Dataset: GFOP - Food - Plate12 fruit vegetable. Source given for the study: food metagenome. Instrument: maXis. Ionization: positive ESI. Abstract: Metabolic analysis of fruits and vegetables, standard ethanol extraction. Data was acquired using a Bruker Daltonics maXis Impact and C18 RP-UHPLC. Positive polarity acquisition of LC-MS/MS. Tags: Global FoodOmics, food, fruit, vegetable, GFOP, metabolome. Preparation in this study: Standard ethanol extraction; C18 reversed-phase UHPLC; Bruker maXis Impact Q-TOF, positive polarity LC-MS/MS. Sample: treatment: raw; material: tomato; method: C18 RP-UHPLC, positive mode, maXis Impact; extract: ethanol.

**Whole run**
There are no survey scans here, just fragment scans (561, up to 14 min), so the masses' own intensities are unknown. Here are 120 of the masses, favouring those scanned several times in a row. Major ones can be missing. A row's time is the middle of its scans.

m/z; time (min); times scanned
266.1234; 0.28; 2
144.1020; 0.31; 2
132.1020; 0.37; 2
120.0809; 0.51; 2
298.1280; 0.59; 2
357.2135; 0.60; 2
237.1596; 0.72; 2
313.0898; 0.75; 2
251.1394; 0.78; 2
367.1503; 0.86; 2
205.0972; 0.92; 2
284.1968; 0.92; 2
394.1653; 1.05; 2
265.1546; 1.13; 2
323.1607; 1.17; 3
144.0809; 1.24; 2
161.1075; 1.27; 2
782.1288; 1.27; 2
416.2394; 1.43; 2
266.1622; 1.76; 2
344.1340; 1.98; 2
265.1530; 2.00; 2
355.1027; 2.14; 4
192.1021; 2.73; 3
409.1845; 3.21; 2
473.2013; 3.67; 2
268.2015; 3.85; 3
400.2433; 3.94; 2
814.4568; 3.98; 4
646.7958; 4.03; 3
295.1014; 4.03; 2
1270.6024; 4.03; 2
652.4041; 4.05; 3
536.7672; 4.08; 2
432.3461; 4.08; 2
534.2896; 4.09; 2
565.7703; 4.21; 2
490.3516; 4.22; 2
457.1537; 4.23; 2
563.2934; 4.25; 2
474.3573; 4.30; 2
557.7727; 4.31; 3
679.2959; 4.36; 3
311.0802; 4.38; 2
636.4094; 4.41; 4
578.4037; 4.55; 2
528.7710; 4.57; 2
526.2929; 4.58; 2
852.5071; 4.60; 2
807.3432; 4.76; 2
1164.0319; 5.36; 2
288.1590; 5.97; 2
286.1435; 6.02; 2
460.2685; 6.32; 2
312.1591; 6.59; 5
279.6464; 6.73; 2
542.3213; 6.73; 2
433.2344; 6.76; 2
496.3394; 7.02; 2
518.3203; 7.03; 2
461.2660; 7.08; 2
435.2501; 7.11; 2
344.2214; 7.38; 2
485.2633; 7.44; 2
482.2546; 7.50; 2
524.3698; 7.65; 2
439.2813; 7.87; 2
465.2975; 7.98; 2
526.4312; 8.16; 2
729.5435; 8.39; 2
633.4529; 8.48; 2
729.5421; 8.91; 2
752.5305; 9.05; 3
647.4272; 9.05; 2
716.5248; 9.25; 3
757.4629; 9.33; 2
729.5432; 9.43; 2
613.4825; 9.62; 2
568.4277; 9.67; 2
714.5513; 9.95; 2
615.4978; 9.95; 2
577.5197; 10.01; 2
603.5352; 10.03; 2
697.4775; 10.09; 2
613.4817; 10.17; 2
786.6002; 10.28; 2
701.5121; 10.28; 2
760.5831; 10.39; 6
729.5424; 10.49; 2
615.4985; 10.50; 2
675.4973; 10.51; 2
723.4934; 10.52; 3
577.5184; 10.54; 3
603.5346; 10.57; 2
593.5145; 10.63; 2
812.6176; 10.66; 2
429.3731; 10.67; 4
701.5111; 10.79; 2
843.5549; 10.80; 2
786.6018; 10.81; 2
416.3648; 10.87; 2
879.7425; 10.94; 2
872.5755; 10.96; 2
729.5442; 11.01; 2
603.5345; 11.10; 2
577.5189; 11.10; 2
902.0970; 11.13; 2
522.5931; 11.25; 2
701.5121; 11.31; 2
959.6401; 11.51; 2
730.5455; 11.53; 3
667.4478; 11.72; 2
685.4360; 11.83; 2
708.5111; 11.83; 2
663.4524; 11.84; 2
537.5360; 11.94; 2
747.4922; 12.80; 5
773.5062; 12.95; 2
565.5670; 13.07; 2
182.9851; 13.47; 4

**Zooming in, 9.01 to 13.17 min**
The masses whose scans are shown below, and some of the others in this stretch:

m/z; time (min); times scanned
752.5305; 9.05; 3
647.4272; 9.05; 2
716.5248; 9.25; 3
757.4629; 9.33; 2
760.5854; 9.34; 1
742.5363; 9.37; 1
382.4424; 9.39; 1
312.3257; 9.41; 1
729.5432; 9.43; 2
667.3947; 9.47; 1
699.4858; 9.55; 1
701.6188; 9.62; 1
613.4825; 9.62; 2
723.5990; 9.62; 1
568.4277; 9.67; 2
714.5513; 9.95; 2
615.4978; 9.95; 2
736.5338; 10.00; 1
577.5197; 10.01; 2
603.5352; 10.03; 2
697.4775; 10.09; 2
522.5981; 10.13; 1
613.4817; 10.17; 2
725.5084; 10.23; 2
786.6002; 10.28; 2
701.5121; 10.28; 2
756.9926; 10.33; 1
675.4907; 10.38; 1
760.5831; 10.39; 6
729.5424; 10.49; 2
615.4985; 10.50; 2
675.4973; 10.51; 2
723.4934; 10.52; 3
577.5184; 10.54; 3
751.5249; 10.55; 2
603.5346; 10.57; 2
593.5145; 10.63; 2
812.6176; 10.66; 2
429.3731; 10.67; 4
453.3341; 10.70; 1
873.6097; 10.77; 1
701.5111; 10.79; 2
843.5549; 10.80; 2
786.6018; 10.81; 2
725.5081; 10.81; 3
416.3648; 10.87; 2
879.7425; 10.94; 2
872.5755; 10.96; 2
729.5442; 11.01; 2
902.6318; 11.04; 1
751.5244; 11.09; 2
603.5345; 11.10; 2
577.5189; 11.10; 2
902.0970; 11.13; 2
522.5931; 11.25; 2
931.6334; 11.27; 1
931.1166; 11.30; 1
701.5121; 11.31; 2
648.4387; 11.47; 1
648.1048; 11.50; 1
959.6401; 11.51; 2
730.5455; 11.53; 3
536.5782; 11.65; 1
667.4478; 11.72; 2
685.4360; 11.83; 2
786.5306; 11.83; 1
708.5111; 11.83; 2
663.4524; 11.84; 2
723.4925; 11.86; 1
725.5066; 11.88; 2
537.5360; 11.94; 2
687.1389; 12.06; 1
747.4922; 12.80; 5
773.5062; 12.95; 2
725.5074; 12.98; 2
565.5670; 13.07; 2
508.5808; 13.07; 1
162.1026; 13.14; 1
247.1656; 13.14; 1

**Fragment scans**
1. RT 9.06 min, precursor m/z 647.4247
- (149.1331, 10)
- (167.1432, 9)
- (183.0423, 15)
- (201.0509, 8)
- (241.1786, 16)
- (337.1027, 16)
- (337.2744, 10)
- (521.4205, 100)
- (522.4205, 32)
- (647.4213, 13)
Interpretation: Ion C34H64O9P+, likely [M+H]+ of C34H63O9P; structure open.
Possible structures for C34H63O9P [M+H]+ (probability): CCCCCC=CCC=CCCCCCCCC(=O)OC(COC(=O)CCCCCCCCCCO)COP(=O)(O)OCC (in silico): 11%; CCCCCC=CCC=CCCCCCCCC(=O)OCC(COP(=O)(O)OCC)OC(=O)CCCCCCCCCCO (in silico): 5%; not listed: 84%
Fragment ions: 149.1331 C11H17+; 167.1432 C11H19O+; 183.0423 C5H12O5P+; 241.1786 C14H25O3+; 337.2744 C21H37O3+; 521.4205 C32H57O5+; 522.4205 C32H59O3P+•; 647.4213 C34H64O9P+ (precursor)

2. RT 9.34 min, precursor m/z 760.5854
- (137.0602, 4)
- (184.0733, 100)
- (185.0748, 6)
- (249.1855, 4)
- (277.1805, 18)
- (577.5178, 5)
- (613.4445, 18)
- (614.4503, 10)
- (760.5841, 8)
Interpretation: phosphatidylcholine; PC 34:1; C42H82NO8P; [M+H]+. Only the total of carbons and double bonds is known.
Fragment ions: 137.0602 C8H9O2+; 184.0733 C5H15NO4P+; 249.1855 C16H25O2+; 277.1805 C17H25O3+; 577.5178 C37H69O4+; 613.4445 C34H64NO6P+•; 760.5841 C42H83NO8P+ (precursor)

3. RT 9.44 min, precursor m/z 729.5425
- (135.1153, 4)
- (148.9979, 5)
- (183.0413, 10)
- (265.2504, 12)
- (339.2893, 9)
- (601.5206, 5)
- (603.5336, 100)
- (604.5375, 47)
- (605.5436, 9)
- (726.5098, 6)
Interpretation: Ion C41H78O8P+, likely [M+H]+ of C41H77O8P; structure open. Class: Glycerophospholipids.
Fragment ions: 183.0413 C5H12O5P+; 339.2893 C21H39O3+; 601.5206 C39H69O4+; 603.5336 C39H71O4+

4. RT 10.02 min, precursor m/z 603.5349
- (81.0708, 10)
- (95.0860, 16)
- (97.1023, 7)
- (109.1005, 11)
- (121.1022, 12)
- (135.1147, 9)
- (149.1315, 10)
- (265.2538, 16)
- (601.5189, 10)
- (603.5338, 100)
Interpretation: Tentative composition C39H71O4+. The call may need more than this one scan.

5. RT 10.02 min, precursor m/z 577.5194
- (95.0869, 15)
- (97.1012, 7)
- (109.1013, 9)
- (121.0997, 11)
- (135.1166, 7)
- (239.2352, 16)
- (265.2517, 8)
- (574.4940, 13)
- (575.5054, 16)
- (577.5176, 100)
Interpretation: Ion formula C37H69O4+; adduct and structure open.

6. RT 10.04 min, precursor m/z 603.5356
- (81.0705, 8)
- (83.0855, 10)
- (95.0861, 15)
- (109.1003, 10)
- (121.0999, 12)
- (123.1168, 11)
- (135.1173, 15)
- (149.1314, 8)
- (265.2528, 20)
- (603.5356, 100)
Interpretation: Tentative composition C39H71O4+. The call may need more than this one scan.
Fragment ions: 81.0705 C6H9+; 83.0855 C6H11+; 95.0861 C7H11+; 109.1003 C8H13+; 123.1168 C9H15+; 135.1173 C10H15+; 149.1314 C11H17+; 265.2528 C18H33O+; 603.5356 C39H71O4+ (precursor)

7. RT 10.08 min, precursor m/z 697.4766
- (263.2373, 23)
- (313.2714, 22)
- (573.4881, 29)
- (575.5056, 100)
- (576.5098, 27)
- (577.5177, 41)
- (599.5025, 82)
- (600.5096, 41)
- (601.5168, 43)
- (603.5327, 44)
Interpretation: Ion C39H70O8P+, likely [M+H]+ of C39H69O8P; structure open. This scan alone may not settle the call.
Fragment ions: 263.2373 C18H31O+; 573.4881 C37H65O4+; 575.5056 C37H67O4+; 577.5177 C37H69O4+; 599.5025 C39H67O4+ (H3PO4 lost); 600.5096 C39H68O4+•; 601.5168 C39H69O4+ (HO4P lost)

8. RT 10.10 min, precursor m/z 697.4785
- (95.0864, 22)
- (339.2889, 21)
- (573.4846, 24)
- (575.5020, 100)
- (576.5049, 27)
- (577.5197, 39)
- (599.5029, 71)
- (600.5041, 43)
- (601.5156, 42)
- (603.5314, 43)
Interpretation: Ion C39H70O8P+, likely [M+H]+ of C39H69O8P; structure open. This scan alone may not settle the call.
Fragment ions: 95.0864 C7H11+; 339.2889 C21H39O3+; 573.4846 C37H65O4+; 575.5020 C37H67O4+; 577.5197 C37H69O4+; 599.5029 C39H67O4+ (H3PO4 lost); 601.5156 C39H69O4+ (HO4P lost)

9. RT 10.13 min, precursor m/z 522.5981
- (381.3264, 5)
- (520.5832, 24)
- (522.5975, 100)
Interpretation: Tentative composition C36H76N+.

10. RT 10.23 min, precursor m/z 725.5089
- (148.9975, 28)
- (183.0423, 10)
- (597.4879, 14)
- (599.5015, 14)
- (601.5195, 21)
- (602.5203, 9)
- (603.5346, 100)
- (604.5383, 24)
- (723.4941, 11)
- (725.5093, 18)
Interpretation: Ion C41H74O8P+, likely [M+H]+ of C41H73O8P; structure open. This scan alone may not settle the call.
Fragment ions: 183.0423 C5H12O5P+; 599.5015 C39H67O4+; 601.5195 C39H69O4+; 603.5346 C39H71O4+; 725.5093 C41H74O8P+ (precursor)

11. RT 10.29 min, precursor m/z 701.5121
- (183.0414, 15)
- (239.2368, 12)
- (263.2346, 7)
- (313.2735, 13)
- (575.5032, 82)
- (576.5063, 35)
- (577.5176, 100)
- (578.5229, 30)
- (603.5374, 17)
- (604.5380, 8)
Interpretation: [M+H]+ of C39H73O8P; a weak lead is CCCCCC=CCC=CCCCCCCCC(=O)OCC(COP(=O)(O)OCC)OC(=O)CCCCCCCCCCCCCCC or something close to it. Class: Glycerophospholipids.
Fragment ions: 183.0414 C5H12O5P+; 239.2368 C16H31O+; 313.2735 C19H37O3+; 575.5032 C37H67O4+; 577.5176 C37H69O4+; 603.5374 C39H71O4+ (H3PO4 lost)

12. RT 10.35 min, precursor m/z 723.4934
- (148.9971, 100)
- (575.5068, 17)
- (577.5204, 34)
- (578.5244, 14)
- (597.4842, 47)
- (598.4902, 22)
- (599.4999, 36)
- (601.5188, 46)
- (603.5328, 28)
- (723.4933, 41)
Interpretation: Ion C41H72O8P+, likely [M+H]+ of C41H71O8P; structure open. This scan alone may not settle the call.
Possible structures for C41H71O8P [M+H]+ (probability): CCC=CCC=CCC=CCCCCCCCC(=O)OC(COC(=O)CCCCCCCC=CCC=CCCCCC)COP(=O)(O)OCC: 38%; not listed: 62%
Fragment ions: 577.5204 C37H69O4+; 599.4999 C39H67O4+; 601.5188 C39H69O4+; 603.5328 C39H71O4+; 723.4933 C41H72O8P+ (precursor)

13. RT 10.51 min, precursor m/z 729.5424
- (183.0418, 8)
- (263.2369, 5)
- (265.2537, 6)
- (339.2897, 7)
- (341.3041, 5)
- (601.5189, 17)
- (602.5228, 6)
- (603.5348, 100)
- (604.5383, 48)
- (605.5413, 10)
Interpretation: [M+H]+ of C41H77O8P; a weak lead is CCCCCC=CCC=CCCCCCCCC(=O)OC(COC(=O)CCCCCCCCCCCCCCCCC)COP(=O)(O)OCC or something close to it.
Fragment ions: 183.0418 C5H12O5P+; 263.2369 C18H31O+; 265.2537 C18H33O+; 339.2897 C21H39O3+; 341.3041 C21H41O3+; 601.5189 C39H69O4+; 603.5348 C39H71O4+

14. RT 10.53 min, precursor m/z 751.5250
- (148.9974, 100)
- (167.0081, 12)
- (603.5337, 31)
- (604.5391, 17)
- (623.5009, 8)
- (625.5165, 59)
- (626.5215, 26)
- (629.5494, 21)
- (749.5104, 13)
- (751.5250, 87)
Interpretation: Ion C41H77NaO8P+, likely [M+Na]+ of C41H77O8P; structure open. Class: Glycerophospholipids.
Fragment ions: 148.9974 C2H7NaO4P+; 167.0081 C2H9NaO5P+; 629.5494 C39H74NaO4+; 751.5250 C41H77NaO8P+ (precursor)

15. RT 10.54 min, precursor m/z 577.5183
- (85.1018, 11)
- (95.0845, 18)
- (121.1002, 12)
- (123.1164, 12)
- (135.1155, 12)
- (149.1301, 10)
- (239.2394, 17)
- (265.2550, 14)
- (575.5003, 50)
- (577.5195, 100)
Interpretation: Tentative composition C37H69O4+. This scan alone may not settle the call.

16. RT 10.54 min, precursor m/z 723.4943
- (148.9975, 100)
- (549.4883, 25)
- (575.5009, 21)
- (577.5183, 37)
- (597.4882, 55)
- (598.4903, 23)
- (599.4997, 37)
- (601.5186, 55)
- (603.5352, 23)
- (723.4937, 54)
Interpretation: Ion C41H72O8P+, likely [M+H]+ of C41H71O8P; structure open. This scan alone may not settle the call.
Possible structures for C41H71O8P [M+H]+ (probability): CCC=CCC=CCC=CCCCCCCCC(=O)OC(COC(=O)CCCCCCCC=CCC=CCCCCC)COP(=O)(O)OCC: 38%; not listed: 62%
Fragment ions: 549.4883 C35H65O4+; 575.5009 C37H67O4+; 577.5183 C37H69O4+; 601.5186 C39H69O4+; 603.5352 C39H71O4+; 723.4937 C41H72O8P+ (precursor)

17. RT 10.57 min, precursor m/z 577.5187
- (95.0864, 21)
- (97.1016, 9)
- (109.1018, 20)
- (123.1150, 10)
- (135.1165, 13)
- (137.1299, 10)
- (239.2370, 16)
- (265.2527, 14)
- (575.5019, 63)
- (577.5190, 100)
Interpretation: Ion formula C37H69O4+; adduct and structure open.

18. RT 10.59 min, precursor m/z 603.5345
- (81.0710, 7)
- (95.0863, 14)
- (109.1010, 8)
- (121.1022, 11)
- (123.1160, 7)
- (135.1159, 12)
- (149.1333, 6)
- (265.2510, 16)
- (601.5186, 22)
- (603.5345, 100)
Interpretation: Ion formula C39H71O4+; adduct and structure open. Class: Glycerolipids.
Fragment ions: 95.0863 C7H11+; 109.1010 C8H13+; 123.1160 C9H15+; 135.1159 C10H15+; 149.1333 C11H17+; 265.2510 C18H33O+; 603.5345 C39H71O4+ (precursor)

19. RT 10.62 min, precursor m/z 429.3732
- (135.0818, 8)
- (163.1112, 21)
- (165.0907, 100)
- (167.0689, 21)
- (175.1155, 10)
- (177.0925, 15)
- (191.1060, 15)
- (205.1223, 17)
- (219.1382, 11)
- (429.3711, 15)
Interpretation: Ion formula C29H49O2+; adduct and structure open. This scan alone may not settle the call.
Fragment ions: 163.1112 C11H15O+; 165.0907 C10H13O2+; 191.1060 C12H15O2+; 205.1223 C13H17O2+; 219.1382 C14H19O2+; 429.3711 C29H49O2+ (precursor)

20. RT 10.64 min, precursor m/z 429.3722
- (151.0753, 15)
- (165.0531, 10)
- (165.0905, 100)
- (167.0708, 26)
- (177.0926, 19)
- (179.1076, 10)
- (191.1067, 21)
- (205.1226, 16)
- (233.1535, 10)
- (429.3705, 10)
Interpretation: Tentative composition C29H49O2+.
Fragment ions: 151.0753 C9H11O2+; 165.0905 C10H13O2+; 191.1067 C12H15O2+; 205.1226 C13H17O2+; 233.1535 C15H21O2+; 429.3705 C29H49O2+ (precursor)

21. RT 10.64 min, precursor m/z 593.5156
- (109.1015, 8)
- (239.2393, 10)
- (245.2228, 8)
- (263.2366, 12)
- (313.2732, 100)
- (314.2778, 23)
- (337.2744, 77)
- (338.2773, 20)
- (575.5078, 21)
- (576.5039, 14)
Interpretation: Ranked ion formulas (unconfirmed): C37H69O5+ 0.90. Under C37H69O5+: fragment formulas: 337.2744 C21H37O3+, 313.2732 C19H37O3+, 263.2366 C18H31O+, 109.1015 C8H13+.

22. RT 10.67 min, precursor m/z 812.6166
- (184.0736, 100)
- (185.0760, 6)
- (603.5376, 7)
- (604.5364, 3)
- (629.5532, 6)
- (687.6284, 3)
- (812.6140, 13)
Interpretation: Level 3: PC 38:3 | C46H86NO8P | [M+H]+.
Fragment ions: 184.0736 C5H15NO4P+; 603.5376 C39H71O4+; 812.6140 C46H87NO8P+ (precursor)

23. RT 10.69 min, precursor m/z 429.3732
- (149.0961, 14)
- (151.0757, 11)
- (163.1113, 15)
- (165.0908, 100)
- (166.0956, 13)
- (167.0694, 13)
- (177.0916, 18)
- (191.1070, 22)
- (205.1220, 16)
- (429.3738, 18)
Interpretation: Tentative composition C29H49O2+.
Fragment ions: 149.0961 C10H13O+; 151.0757 C9H11O2+; 163.1113 C11H15O+; 165.0908 C10H13O2+; 177.0916 C11H13O2+; 191.1070 C12H15O2+; 205.1220 C13H17O2+; 429.3738 C29H49O2+ (precursor)

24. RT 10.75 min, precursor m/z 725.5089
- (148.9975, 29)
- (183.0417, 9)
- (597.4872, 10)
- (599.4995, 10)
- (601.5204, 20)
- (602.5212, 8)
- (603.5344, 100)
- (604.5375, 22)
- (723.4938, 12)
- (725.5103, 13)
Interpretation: Ion C41H74O8P+, likely [M+H]+ of C41H73O8P; structure open. This scan alone may not settle the call.
Fragment ions: 183.0417 C5H12O5P+; 601.5204 C39H69O4+; 603.5344 C39H71O4+; 725.5103 C41H74O8P+ (precursor)

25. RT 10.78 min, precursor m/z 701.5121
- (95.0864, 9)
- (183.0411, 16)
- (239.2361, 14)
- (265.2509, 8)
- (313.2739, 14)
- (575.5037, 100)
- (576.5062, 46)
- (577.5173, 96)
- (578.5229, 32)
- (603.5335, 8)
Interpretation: [M+H]+ of C39H73O8P; a weak lead is CCCCCC=CCC=CCCCCCCCC(=O)OCC(COP(=O)(O)OCC)OC(=O)CCCCCCCCCCCCCCC or something close to it. Class: Glycerophospholipids.
Fragment ions: 95.0864 C7H11+; 183.0411 C5H12O5P+; 239.2361 C16H31O+; 313.2739 C19H37O3+; 575.5037 C37H67O4+; 577.5173 C37H69O4+; 603.5335 C39H71O4+ (H3PO4 lost)

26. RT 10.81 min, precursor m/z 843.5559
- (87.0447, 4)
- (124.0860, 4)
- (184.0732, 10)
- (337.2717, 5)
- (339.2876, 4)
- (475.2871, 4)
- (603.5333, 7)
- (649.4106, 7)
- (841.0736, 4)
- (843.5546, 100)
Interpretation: By mass alone: 124.0860 C6H10N3+, 87.0447 C4H7O2+.

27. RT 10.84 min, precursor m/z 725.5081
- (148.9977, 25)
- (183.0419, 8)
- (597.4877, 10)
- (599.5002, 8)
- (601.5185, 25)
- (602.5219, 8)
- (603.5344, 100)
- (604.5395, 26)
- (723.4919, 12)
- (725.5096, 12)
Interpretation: Ion C39H75NaO8P+, likely [M+Na]+ of C39H75O8P; structure open. Class: Glycerophospholipids. This scan alone may not settle the call.
Fragment ions: 148.9977 C2H7NaO4P+; 599.5002 C37H68NaO4+; 601.5185 C37H70NaO4+; 603.5344 C37H72NaO4+; 725.5096 C39H75NaO8P+ (precursor)

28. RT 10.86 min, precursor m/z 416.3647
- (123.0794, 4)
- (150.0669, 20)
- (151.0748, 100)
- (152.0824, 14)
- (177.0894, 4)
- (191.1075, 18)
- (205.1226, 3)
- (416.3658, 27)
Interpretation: Ranked ion formulas (unconfirmed): C24H51NO2P+ 0.13; C26H46N3O+ 0.08.

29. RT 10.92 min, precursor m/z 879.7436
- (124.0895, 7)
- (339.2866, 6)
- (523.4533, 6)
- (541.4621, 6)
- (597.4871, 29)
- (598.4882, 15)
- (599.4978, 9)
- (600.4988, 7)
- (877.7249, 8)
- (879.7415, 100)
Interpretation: Ion C57H99O6+, likely [M+H]+ of C57H98O6; structure open.

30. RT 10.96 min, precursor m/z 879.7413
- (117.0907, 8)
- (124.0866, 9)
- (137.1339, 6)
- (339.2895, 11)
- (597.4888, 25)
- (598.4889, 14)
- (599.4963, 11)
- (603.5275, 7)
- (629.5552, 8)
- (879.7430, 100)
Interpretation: Ion C57H99O6+, likely [M+H]+ of C57H98O6; structure open.

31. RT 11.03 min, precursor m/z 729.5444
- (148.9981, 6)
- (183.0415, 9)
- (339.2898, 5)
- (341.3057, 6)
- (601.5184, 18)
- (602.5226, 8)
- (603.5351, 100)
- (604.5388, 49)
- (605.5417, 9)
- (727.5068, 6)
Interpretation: [M+H]+ of C41H77O8P; a weak lead is CCCCCC=CCC=CCCCCCCCC(=O)OC(COC(=O)CCCCCCCCCCCCCCCCC)COP(=O)(O)OCC or something close to it.
Fragment ions: 183.0415 C5H12O5P+; 339.2898 C21H39O3+; 341.3057 C21H41O3+; 601.5184 C39H69O4+; 603.5351 C39H71O4+

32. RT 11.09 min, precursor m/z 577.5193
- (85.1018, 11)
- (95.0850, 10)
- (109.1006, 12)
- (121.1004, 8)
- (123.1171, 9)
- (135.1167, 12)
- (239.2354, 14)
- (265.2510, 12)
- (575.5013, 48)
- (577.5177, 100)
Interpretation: Ion formula C37H69O4+; adduct and structure open. Class: Glycerolipids.
Fragment ions: 85.1018 C6H13+; 95.0850 C7H11+; 109.1006 C8H13+; 121.1004 C9H13+; 123.1171 C9H15+; 135.1167 C10H15+; 265.2510 C18H33O+; 577.5177 C37H69O4+ (precursor)

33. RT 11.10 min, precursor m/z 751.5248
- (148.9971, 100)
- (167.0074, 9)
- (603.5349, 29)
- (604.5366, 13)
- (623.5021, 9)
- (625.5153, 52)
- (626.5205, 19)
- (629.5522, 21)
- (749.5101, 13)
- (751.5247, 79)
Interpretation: Ion C41H77NaO8P+, likely [M+Na]+ of C41H77O8P; structure open.
Fragment ions: 148.9971 C2H7NaO4P+; 167.0074 C2H9NaO5P+; 751.5247 C41H77NaO8P+ (precursor)

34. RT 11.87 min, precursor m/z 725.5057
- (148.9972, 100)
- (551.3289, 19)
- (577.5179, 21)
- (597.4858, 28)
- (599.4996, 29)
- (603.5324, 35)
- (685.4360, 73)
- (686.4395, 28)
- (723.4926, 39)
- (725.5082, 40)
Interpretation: Ion C39H75NaO8P+, likely [M+Na]+ of C39H75O8P; structure open. Class: Glycerophospholipids.
Fragment ions: 148.9972 C2H7NaO4P+; 599.4996 C37H68NaO4+; 603.5324 C37H72NaO4+; 725.5082 C39H75NaO8P+ (precursor)

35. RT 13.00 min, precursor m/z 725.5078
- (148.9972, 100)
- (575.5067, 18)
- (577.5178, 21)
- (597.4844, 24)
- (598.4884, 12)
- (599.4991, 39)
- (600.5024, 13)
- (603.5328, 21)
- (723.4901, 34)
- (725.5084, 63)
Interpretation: Ion C39H75NaO8P+, likely [M+Na]+ of C39H75O8P; structure open.
Fragment ions: 148.9972 C2H7NaO4P+; 599.4991 C37H68NaO4+; 603.5328 C37H72NaO4+; 725.5084 C39H75NaO8P+ (precursor)

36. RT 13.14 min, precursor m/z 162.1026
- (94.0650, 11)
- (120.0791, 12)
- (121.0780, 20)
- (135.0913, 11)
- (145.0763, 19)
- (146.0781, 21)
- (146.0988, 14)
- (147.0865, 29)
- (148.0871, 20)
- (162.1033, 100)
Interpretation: Tentative composition C9H12N3+.

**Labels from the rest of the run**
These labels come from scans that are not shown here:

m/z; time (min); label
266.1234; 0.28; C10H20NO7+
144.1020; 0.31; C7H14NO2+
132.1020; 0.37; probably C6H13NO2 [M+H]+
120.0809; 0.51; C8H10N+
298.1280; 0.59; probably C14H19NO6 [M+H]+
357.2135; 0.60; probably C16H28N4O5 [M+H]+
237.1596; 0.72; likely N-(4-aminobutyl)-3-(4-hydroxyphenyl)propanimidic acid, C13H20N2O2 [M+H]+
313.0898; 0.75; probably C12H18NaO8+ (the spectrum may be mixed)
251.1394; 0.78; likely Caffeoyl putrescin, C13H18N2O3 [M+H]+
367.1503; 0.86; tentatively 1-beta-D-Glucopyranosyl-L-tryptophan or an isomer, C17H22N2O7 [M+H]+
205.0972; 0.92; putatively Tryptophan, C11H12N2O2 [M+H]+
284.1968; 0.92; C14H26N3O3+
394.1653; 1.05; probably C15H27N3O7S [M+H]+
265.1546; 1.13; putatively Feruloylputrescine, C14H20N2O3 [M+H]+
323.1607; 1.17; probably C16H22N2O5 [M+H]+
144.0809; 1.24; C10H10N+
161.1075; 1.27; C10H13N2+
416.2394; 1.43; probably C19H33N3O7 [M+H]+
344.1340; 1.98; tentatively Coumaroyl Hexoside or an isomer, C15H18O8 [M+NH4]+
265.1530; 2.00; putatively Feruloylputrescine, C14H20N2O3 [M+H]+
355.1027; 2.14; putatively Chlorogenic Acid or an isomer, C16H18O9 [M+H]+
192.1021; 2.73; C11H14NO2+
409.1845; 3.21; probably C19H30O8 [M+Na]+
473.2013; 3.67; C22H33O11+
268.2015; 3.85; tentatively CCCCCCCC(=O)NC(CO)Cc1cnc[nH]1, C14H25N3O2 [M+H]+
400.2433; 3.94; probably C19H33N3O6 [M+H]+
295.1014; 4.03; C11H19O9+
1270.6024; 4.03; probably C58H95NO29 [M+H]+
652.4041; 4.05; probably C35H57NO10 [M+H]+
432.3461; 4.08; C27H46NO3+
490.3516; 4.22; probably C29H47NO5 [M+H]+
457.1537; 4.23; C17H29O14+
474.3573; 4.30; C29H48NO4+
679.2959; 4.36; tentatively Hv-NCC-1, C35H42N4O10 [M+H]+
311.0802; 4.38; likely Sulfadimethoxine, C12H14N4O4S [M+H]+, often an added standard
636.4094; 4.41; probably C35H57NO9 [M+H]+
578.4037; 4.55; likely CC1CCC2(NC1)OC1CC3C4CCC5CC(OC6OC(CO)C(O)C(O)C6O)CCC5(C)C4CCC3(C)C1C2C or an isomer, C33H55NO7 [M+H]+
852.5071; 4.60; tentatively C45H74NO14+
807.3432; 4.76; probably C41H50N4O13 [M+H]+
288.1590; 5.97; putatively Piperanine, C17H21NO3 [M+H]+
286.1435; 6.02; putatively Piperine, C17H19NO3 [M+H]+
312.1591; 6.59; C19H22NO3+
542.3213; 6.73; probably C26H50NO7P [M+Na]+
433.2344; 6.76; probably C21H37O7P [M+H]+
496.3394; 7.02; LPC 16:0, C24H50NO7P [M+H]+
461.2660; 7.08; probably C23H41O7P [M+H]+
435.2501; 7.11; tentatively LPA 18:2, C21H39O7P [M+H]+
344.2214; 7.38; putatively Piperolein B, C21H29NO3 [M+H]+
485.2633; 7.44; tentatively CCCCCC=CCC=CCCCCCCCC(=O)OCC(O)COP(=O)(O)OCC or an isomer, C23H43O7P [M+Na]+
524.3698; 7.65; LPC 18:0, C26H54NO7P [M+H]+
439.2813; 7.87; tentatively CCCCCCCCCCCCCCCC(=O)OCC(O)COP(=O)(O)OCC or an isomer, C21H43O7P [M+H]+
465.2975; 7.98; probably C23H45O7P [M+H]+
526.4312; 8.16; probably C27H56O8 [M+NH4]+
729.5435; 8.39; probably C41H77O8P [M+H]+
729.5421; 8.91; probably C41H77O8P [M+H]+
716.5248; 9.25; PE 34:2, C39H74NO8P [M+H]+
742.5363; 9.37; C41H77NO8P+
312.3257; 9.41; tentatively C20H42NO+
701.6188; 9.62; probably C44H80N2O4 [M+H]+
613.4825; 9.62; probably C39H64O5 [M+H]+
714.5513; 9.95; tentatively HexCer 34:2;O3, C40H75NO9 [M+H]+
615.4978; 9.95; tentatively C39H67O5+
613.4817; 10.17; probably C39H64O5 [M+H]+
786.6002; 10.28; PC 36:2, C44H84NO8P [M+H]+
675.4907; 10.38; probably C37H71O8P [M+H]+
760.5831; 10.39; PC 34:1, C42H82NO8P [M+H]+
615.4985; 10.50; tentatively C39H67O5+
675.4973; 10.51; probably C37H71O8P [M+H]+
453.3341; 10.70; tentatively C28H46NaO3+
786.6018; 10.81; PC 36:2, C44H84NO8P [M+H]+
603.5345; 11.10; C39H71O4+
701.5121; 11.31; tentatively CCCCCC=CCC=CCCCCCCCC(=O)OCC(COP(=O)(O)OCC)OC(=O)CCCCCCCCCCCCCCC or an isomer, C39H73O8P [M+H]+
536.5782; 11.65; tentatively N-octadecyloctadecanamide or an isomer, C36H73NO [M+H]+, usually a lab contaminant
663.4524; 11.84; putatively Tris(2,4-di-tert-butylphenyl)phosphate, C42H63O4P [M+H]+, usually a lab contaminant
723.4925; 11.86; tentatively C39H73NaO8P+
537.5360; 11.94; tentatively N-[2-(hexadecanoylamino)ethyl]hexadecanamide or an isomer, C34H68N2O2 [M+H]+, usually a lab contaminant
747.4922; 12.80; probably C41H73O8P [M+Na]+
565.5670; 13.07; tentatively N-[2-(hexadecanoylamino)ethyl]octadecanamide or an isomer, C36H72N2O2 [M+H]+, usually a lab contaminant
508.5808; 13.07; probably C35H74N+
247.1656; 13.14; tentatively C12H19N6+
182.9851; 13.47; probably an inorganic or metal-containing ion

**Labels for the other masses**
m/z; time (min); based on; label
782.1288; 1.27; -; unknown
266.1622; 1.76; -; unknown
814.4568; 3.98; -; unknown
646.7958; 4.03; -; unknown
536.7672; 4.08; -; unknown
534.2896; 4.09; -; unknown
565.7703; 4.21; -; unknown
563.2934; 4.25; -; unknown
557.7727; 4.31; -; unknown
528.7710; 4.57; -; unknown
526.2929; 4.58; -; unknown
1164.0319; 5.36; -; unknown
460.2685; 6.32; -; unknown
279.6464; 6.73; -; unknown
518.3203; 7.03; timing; probably [M+Na]+ of the molecule that gives 496.3394 (LPC 16:0)
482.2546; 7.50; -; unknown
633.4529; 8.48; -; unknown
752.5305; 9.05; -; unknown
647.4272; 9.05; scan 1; probably C34H63O9P [M+H]+
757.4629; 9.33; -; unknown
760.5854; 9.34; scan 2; PC 34:1, C42H82NO8P [M+H]+
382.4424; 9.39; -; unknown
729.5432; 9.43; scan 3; probably C41H77O8P [M+H]+
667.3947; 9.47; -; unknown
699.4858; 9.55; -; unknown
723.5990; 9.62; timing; probably [M+Na]+ of the molecule that gives 701.6188 (C44H80N2O4)
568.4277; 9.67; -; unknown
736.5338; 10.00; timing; probably [M+Na]+ of the molecule that gives 714.5513 (tentatively HexCer 34:2;O3)
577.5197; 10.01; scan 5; probably C37H69O4+
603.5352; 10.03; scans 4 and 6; tentatively C39H71O4+
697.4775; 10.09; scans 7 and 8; probably C39H69O8P [M+H]+
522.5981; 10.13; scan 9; tentatively C36H76N+
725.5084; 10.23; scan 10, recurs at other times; probably C41H73O8P [M+H]+ (perhaps background, or a peak's tail)
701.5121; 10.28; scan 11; tentatively CCCCCC=CCC=CCCCCCCCC(=O)OCC(COP(=O)(O)OCC)OC(=O)CCCCCCCCCCCCCCC or an isomer, C39H73O8P [M+H]+
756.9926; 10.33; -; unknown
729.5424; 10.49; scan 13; tentatively CCCCCC=CCC=CCCCCCCCC(=O)OC(COC(=O)CCCCCCCCCCCCCCCCC)COP(=O)(O)OCC or an isomer, C41H77O8P [M+H]+
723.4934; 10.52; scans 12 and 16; probably C41H71O8P [M+H]+
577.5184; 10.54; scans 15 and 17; tentatively C37H69O4+
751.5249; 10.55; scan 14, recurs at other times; probably C41H77O8P [M+Na]+ (perhaps background, or a peak's tail)
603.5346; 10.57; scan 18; C39H71O4+
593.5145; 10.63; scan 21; unknown
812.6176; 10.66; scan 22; PC 38:3, C46H86NO8P [M+H]+
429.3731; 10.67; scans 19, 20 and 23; probably C29H49O2+
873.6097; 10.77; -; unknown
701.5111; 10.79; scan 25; tentatively CCCCCC=CCC=CCCCCCCCC(=O)OCC(COP(=O)(O)OCC)OC(=O)CCCCCCCCCCCCCCC or an isomer, C39H73O8P [M+H]+
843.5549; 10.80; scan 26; unknown
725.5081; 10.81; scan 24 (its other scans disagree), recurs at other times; probably C41H73O8P [M+H]+ (perhaps background, or a peak's tail)
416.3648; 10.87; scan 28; unknown
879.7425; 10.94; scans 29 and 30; probably C57H98O6 [M+H]+
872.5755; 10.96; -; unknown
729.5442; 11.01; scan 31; tentatively CCCCCC=CCC=CCCCCCCCC(=O)OC(COC(=O)CCCCCCCCCCCCCCCCC)COP(=O)(O)OCC or an isomer, C41H77O8P [M+H]+
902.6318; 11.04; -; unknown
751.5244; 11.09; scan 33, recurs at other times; probably C41H77O8P [M+Na]+ (perhaps background, or a peak's tail)
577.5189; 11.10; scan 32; C37H69O4+
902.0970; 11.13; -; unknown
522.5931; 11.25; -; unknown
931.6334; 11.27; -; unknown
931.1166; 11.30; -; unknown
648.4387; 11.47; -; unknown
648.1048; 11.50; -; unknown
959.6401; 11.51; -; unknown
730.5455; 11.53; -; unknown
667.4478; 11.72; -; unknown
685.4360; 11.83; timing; probably [M+Na]+ of the molecule that gives 663.4524 (putatively Tris(2,4-di-tert-butylphenyl)phosphate), usually a lab contaminant
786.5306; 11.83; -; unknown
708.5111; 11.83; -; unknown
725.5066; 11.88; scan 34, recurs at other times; probably C39H75O8P [M+Na]+ (perhaps background, or a peak's tail)
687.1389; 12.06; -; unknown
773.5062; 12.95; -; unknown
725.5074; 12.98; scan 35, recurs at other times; probably C39H75O8P [M+Na]+ (perhaps background, or a peak's tail)
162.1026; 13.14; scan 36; tentatively C9H12N3+

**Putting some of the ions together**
- At 7.02 min, 2 masses probably come from one molecule, LPC 16:0 (C24H50NO7P): 496.3394 [M+H]+ and 518.3203 [M+Na]+.
- At 9.62 min, 2 masses probably come from one molecule, C44H80N2O4: 701.6188 [M+H]+ and 723.5990 [M+Na]+.
- At 9.95 min, 2 masses probably come from one molecule, tentatively HexCer 34:2;O3 (C40H75NO9): 714.5513 [M+H]+ and 736.5338 [M+Na]+.
- At 11.84 min, 2 masses probably come from one molecule, putatively Tris(2,4-di-tert-butylphenyl)phosphate (C42H63O4P), usually a lab contaminant: 663.4524 [M+H]+ and 685.4360 [M+Na]+.